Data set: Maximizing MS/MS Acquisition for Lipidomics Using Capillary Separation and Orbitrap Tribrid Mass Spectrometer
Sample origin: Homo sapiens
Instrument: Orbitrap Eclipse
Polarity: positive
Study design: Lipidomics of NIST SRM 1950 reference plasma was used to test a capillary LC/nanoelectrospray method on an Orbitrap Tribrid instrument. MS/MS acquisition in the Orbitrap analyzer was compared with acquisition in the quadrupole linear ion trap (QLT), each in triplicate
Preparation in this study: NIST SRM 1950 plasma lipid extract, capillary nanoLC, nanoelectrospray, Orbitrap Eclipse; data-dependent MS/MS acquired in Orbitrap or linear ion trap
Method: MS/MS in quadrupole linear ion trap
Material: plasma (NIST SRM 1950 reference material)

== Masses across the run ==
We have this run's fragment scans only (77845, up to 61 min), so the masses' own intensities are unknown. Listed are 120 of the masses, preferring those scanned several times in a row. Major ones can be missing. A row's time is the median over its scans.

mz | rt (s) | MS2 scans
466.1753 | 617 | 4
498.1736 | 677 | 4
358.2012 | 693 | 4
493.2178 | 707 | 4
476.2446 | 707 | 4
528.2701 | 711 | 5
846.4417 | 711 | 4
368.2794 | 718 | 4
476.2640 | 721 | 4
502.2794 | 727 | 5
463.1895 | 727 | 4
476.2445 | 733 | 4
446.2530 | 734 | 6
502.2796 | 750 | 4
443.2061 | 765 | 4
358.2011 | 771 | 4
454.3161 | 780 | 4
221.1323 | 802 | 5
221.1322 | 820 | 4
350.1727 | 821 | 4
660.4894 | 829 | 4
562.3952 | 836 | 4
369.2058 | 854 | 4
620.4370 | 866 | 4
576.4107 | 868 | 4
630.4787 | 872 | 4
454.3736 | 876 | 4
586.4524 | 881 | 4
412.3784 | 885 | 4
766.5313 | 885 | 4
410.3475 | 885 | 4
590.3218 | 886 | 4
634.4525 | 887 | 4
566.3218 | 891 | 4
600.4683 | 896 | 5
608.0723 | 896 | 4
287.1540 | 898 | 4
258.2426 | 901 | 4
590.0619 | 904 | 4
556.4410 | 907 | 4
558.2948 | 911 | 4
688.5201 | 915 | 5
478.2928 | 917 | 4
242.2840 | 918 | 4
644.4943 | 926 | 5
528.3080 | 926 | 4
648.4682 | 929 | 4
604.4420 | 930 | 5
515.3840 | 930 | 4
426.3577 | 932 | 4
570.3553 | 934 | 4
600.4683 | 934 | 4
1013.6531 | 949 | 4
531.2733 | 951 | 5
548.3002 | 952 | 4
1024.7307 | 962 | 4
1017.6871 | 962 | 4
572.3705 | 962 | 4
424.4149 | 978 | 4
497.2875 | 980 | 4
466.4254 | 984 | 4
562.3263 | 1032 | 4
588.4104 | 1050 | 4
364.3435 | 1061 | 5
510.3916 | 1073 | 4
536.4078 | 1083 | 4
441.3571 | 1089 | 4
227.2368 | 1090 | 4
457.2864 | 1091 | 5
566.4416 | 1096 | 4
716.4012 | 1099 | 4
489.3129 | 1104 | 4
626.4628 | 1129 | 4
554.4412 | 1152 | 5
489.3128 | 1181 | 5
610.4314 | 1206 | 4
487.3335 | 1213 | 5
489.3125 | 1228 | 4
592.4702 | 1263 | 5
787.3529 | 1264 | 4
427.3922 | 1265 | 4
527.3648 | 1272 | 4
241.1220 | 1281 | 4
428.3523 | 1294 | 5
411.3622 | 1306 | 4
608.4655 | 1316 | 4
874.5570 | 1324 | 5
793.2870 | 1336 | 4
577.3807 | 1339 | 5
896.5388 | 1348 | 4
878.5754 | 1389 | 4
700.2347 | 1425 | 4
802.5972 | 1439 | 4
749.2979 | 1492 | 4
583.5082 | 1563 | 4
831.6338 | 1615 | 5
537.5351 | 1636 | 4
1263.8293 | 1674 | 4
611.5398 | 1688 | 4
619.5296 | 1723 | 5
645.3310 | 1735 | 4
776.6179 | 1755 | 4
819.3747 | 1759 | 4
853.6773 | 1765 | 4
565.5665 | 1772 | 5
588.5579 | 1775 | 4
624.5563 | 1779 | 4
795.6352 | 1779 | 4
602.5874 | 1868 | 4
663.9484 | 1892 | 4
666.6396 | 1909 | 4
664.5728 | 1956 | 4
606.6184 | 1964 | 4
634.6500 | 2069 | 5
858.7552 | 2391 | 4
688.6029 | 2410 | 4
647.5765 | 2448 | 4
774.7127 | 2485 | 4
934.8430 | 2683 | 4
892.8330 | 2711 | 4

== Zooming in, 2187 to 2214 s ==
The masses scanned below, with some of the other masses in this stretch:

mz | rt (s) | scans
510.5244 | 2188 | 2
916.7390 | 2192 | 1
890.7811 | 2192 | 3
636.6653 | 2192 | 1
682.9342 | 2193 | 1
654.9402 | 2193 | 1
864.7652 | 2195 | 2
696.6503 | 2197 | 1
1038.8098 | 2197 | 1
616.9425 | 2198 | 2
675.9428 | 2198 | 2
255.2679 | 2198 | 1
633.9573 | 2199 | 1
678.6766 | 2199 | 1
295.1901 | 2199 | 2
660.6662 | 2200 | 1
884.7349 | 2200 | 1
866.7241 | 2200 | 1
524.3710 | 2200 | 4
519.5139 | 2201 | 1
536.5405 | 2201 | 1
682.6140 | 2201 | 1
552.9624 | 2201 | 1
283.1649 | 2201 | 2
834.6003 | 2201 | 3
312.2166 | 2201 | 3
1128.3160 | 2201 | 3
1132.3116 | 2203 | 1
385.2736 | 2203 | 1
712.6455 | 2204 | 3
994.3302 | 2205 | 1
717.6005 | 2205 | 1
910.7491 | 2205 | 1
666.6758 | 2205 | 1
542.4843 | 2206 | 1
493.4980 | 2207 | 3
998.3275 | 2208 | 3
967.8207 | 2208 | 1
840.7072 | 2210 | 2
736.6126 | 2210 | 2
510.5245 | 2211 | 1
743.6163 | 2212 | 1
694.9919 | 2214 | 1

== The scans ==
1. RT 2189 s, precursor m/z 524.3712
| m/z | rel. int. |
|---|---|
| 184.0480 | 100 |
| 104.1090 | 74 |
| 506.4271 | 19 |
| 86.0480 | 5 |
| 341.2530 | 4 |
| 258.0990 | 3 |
Best ion formula, uncertain: C26H55NO7P+. This scan alone may not settle the call. Estimated probability 0.83.

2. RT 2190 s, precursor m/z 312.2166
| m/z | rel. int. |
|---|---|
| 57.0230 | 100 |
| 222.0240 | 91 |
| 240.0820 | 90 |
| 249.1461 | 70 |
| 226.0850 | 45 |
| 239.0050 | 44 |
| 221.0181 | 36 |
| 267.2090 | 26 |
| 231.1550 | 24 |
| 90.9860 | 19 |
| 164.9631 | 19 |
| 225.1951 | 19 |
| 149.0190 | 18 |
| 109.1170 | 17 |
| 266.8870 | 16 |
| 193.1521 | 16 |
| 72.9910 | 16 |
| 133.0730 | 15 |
Best ion formula, uncertain: C17H30NO4+. This scan alone may not settle the call. Some main peaks are unassigned, so the spectrum may be mixed.

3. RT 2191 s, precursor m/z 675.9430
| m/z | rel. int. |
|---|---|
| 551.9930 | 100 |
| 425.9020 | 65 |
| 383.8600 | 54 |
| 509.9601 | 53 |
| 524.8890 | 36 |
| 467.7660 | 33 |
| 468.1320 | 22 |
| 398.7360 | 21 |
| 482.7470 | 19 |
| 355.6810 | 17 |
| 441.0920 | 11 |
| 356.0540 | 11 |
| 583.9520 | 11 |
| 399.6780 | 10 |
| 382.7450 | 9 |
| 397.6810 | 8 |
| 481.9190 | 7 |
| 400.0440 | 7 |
Reads as inorganic or metal-containing ion. Estimated probability 0.65.

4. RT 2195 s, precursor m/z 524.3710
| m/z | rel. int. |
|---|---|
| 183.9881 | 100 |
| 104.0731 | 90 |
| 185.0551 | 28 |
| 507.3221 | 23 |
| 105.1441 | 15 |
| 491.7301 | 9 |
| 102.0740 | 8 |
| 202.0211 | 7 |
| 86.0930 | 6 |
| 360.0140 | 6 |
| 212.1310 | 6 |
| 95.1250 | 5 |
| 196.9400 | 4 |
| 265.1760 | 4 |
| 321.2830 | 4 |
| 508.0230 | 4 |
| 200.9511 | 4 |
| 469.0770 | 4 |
Best ion formula, uncertain: C26H55NO7P+. Some main peaks are unassigned, so the spectrum may be mixed.

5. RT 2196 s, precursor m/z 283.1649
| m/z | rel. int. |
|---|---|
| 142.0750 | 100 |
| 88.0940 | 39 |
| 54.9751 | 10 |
Best ion formula, uncertain: C14H23N2O4+. This scan alone may not settle the call.

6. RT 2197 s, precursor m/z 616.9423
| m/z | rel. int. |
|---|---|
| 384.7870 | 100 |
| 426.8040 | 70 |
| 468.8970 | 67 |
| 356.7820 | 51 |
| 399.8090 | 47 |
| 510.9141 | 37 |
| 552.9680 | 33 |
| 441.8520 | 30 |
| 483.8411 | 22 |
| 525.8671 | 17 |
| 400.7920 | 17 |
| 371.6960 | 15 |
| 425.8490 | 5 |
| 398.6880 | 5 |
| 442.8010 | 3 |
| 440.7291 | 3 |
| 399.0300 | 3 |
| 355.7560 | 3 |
Reads as inorganic or metal-containing ion. Estimated probability 0.65.

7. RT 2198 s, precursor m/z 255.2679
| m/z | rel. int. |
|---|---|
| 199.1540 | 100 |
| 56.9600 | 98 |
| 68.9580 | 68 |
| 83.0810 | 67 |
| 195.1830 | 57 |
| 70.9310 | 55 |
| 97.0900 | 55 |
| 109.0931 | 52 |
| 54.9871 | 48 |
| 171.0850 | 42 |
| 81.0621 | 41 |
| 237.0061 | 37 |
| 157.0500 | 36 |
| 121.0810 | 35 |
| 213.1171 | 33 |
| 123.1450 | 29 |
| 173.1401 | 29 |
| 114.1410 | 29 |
No formula scored well. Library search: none.

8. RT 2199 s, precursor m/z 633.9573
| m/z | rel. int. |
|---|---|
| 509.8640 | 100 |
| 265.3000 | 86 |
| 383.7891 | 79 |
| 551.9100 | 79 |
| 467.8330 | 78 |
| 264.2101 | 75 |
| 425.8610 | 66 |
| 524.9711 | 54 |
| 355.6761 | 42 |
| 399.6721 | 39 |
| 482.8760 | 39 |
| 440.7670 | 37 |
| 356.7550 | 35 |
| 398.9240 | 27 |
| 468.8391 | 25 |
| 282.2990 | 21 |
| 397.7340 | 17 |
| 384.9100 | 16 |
Reads as inorganic or metal-containing ion. Estimated probability 0.65.

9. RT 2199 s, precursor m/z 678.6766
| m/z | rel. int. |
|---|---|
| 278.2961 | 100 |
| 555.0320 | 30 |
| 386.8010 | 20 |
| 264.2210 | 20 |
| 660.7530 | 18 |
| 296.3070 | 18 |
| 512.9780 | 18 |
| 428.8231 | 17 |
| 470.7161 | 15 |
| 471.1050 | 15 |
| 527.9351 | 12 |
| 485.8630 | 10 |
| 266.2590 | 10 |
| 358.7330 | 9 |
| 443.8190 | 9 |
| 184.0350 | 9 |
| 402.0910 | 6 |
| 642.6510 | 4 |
Best ion formula, uncertain: C44H88NO3+. Some main peaks are unassigned, so the spectrum may be mixed.

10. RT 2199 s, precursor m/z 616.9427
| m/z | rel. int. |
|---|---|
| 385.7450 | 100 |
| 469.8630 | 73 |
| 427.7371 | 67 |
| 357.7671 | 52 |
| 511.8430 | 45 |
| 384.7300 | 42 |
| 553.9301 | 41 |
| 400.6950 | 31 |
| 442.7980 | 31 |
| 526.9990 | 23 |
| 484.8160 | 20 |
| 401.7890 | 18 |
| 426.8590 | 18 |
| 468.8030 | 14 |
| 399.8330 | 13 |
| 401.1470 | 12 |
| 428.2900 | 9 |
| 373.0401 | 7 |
Reads as inorganic or metal-containing ion. Estimated probability 0.65.

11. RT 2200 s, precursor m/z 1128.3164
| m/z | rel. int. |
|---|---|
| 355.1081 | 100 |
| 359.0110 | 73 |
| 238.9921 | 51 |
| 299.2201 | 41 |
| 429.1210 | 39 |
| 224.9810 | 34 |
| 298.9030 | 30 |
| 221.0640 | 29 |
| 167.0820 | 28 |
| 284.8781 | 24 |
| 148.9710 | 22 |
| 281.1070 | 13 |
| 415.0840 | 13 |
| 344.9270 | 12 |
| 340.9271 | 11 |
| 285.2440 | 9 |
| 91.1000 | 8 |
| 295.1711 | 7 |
Reads as siloxane background ion. This scan alone may not settle the call. Estimated probability 0.93.

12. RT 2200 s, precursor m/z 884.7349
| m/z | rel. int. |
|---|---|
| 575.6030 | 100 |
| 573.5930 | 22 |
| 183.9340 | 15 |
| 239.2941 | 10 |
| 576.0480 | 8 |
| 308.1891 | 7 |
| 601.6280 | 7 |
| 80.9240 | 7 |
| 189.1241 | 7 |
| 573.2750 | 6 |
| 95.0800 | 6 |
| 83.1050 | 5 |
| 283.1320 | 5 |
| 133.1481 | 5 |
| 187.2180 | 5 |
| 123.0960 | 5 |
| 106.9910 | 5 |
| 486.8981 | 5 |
Best ion formula, uncertain: C55H98NO7+. Another ion of the same compound would help confirm this.

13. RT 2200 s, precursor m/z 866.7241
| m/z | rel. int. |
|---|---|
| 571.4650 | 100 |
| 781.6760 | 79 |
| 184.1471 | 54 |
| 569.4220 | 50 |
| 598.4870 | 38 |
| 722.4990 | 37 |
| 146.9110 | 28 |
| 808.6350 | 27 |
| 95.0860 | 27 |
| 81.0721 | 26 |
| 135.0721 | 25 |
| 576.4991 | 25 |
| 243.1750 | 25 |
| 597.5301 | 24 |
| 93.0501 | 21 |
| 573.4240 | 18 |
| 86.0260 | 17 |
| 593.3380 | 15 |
Best ion formula, uncertain: C55H96NO6+.

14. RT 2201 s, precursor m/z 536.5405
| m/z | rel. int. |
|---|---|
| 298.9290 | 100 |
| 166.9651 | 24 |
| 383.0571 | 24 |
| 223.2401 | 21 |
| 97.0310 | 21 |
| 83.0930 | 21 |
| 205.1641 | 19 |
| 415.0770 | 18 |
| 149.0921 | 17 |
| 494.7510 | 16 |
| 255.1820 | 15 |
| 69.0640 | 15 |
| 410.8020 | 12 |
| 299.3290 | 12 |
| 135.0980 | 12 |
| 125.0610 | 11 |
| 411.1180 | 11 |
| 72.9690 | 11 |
No formula scored well. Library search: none.

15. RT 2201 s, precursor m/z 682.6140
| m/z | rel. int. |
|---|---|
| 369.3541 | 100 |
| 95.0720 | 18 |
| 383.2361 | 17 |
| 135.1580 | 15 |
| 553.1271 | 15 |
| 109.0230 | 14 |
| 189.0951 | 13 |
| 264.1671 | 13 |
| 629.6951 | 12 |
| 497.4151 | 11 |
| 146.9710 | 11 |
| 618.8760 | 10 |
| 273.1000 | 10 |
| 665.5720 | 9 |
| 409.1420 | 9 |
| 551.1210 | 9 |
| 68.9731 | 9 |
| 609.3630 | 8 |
Best ion formula, uncertain: C45H80NO3+.

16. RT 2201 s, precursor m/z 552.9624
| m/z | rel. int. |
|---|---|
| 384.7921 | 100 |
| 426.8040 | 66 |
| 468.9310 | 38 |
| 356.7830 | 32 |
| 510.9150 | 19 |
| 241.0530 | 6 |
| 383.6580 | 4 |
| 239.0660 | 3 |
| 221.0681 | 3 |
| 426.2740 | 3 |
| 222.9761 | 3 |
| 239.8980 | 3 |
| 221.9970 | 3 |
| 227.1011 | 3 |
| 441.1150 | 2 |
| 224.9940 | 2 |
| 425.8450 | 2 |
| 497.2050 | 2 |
Reads as inorganic or metal-containing ion. This scan alone may not settle the call. Estimated probability 0.78.

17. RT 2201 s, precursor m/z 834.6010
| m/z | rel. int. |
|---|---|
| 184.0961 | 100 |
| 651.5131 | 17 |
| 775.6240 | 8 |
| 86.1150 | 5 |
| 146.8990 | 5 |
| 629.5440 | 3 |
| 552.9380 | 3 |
A weak lead: PC 40:6, C48H84NO8P, [M+H]+. This scan alone may not settle the call. Estimated probability 0.66.
Peak formulas, by exact mass: 184.0961 C9H14NO3+; 651.5131 C46H67O2+

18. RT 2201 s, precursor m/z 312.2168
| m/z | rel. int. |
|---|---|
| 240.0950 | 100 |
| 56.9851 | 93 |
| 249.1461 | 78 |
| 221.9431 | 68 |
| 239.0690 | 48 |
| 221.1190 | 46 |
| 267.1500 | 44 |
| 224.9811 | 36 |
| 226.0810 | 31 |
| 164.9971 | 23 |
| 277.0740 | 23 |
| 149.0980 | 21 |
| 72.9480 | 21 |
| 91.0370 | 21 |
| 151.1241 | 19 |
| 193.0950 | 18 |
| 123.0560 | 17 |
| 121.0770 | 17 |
Best ion formula, uncertain: C17H30NO4+. Some main peaks are unassigned, so the spectrum may be mixed.

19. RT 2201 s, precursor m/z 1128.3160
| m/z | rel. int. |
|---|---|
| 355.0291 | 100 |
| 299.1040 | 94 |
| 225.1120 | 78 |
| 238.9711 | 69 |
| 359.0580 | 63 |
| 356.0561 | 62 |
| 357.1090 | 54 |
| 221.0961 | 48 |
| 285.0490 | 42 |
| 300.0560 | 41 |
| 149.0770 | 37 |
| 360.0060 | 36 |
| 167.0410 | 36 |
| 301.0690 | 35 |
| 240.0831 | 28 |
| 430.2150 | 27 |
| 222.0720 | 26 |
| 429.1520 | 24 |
Reads as siloxane background ion. This scan alone may not settle the call. Estimated probability 0.93.

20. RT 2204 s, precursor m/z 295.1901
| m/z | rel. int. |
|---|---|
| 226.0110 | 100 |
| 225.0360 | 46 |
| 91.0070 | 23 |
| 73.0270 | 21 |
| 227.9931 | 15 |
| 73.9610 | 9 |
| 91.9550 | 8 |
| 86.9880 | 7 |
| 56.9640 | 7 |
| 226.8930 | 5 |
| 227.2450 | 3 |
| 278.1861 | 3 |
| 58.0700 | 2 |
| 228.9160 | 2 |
Reads as siloxane background ion. This scan alone may not settle the call. Estimated probability 0.93.

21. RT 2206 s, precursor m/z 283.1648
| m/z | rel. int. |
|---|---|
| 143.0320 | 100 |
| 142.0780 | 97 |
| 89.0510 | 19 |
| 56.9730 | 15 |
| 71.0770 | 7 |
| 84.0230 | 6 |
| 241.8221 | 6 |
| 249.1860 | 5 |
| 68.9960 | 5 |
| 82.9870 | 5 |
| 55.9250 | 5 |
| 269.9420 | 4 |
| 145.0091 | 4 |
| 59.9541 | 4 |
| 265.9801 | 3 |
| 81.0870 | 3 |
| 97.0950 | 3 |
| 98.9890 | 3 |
Best ion formula, uncertain: C14H23N2O4+. This scan alone may not settle the call. Some main peaks are unassigned, so the spectrum may be mixed.

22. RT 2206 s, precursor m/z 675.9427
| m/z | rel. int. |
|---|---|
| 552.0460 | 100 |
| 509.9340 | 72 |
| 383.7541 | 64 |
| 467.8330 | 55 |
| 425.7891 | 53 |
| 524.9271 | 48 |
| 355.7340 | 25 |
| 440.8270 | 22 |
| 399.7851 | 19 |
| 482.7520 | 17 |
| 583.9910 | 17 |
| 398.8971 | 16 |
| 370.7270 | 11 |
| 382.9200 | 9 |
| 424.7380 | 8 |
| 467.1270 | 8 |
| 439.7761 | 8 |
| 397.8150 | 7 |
Reads as inorganic or metal-containing ion. Estimated probability 0.65.

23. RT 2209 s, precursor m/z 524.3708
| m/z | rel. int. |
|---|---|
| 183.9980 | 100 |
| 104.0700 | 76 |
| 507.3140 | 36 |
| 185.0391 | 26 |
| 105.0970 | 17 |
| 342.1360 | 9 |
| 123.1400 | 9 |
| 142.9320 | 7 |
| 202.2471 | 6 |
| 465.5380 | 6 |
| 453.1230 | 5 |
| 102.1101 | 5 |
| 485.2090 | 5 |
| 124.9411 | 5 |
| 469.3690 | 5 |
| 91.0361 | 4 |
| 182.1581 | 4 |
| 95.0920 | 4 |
Best ion formula, uncertain: C26H55NO7P+. This scan alone may not settle the call. Some main peaks are unassigned, so the spectrum may be mixed.

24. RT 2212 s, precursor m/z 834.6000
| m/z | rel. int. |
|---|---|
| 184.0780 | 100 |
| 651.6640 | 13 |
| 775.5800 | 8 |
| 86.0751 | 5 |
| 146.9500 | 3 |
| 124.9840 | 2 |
Best ion formula, uncertain: C48H85NO8P+. Some main peaks are unassigned, so the spectrum may be mixed.

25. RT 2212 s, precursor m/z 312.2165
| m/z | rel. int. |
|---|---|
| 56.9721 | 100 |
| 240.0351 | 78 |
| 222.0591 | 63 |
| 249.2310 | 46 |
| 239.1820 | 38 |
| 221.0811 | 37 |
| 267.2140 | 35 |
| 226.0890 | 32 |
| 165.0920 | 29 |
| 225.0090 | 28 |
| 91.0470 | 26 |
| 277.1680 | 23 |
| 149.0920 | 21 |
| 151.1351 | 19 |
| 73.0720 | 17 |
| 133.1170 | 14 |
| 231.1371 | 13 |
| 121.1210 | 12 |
No formula scored well. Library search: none.

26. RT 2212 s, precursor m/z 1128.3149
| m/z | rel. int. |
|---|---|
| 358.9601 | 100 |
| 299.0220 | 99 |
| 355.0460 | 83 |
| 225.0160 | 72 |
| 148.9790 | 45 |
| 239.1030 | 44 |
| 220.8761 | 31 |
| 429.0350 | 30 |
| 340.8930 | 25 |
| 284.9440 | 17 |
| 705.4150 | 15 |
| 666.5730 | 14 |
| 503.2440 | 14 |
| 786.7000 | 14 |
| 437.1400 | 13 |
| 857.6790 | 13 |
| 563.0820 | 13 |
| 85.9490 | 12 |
Reads as siloxane background ion. This scan alone may not settle the call. Estimated probability 0.93.

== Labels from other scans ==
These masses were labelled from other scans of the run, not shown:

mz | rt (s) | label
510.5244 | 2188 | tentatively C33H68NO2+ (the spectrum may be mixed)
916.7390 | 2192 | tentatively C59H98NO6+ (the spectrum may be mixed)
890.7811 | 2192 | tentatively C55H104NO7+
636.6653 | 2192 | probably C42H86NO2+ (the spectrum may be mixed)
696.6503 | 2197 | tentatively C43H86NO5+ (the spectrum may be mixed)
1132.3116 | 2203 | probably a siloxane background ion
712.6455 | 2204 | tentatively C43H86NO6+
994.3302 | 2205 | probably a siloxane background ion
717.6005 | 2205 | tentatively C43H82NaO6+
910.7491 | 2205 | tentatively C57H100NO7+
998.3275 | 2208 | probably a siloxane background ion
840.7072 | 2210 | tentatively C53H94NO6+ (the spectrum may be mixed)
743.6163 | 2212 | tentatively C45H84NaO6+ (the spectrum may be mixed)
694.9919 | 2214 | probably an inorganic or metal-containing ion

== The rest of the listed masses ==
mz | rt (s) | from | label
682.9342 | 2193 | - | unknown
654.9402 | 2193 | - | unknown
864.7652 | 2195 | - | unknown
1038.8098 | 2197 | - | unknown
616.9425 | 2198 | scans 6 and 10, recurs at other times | probably an inorganic or metal-containing ion (perhaps background, or a peak's tail)
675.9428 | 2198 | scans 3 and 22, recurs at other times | probably an inorganic or metal-containing ion (perhaps background, or a peak's tail)
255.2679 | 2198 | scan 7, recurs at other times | unknown (perhaps background, or a peak's tail)
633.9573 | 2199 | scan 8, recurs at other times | probably an inorganic or metal-containing ion (perhaps background, or a peak's tail)
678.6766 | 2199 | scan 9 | tentatively C44H88NO3+ (the spectrum may be mixed)
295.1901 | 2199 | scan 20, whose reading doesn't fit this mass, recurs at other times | unknown (perhaps background, or a peak's tail)
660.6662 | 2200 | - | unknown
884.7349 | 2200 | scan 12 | tentatively C55H98NO7+
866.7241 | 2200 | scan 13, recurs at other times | tentatively C55H96NO6+ (perhaps background, or a peak's tail)
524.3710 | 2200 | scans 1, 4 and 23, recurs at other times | tentatively C26H55NO7P+ (perhaps background, or a peak's tail)
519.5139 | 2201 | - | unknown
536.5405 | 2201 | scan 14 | unknown
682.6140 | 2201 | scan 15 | tentatively C45H80NO3+
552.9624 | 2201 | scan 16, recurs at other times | probably an inorganic or metal-containing ion (perhaps background, or a peak's tail)
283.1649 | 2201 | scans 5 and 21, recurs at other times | tentatively C14H23N2O4+ (perhaps background, or a peak's tail)
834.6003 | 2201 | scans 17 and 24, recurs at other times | tentatively PC 40:6, C48H84NO8P [M+H]+ (perhaps background, or a peak's tail)
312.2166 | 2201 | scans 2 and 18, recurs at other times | tentatively C17H30NO4+ (the spectrum may be mixed) (perhaps background, or a peak's tail)
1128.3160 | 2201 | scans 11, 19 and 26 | probably a siloxane background ion
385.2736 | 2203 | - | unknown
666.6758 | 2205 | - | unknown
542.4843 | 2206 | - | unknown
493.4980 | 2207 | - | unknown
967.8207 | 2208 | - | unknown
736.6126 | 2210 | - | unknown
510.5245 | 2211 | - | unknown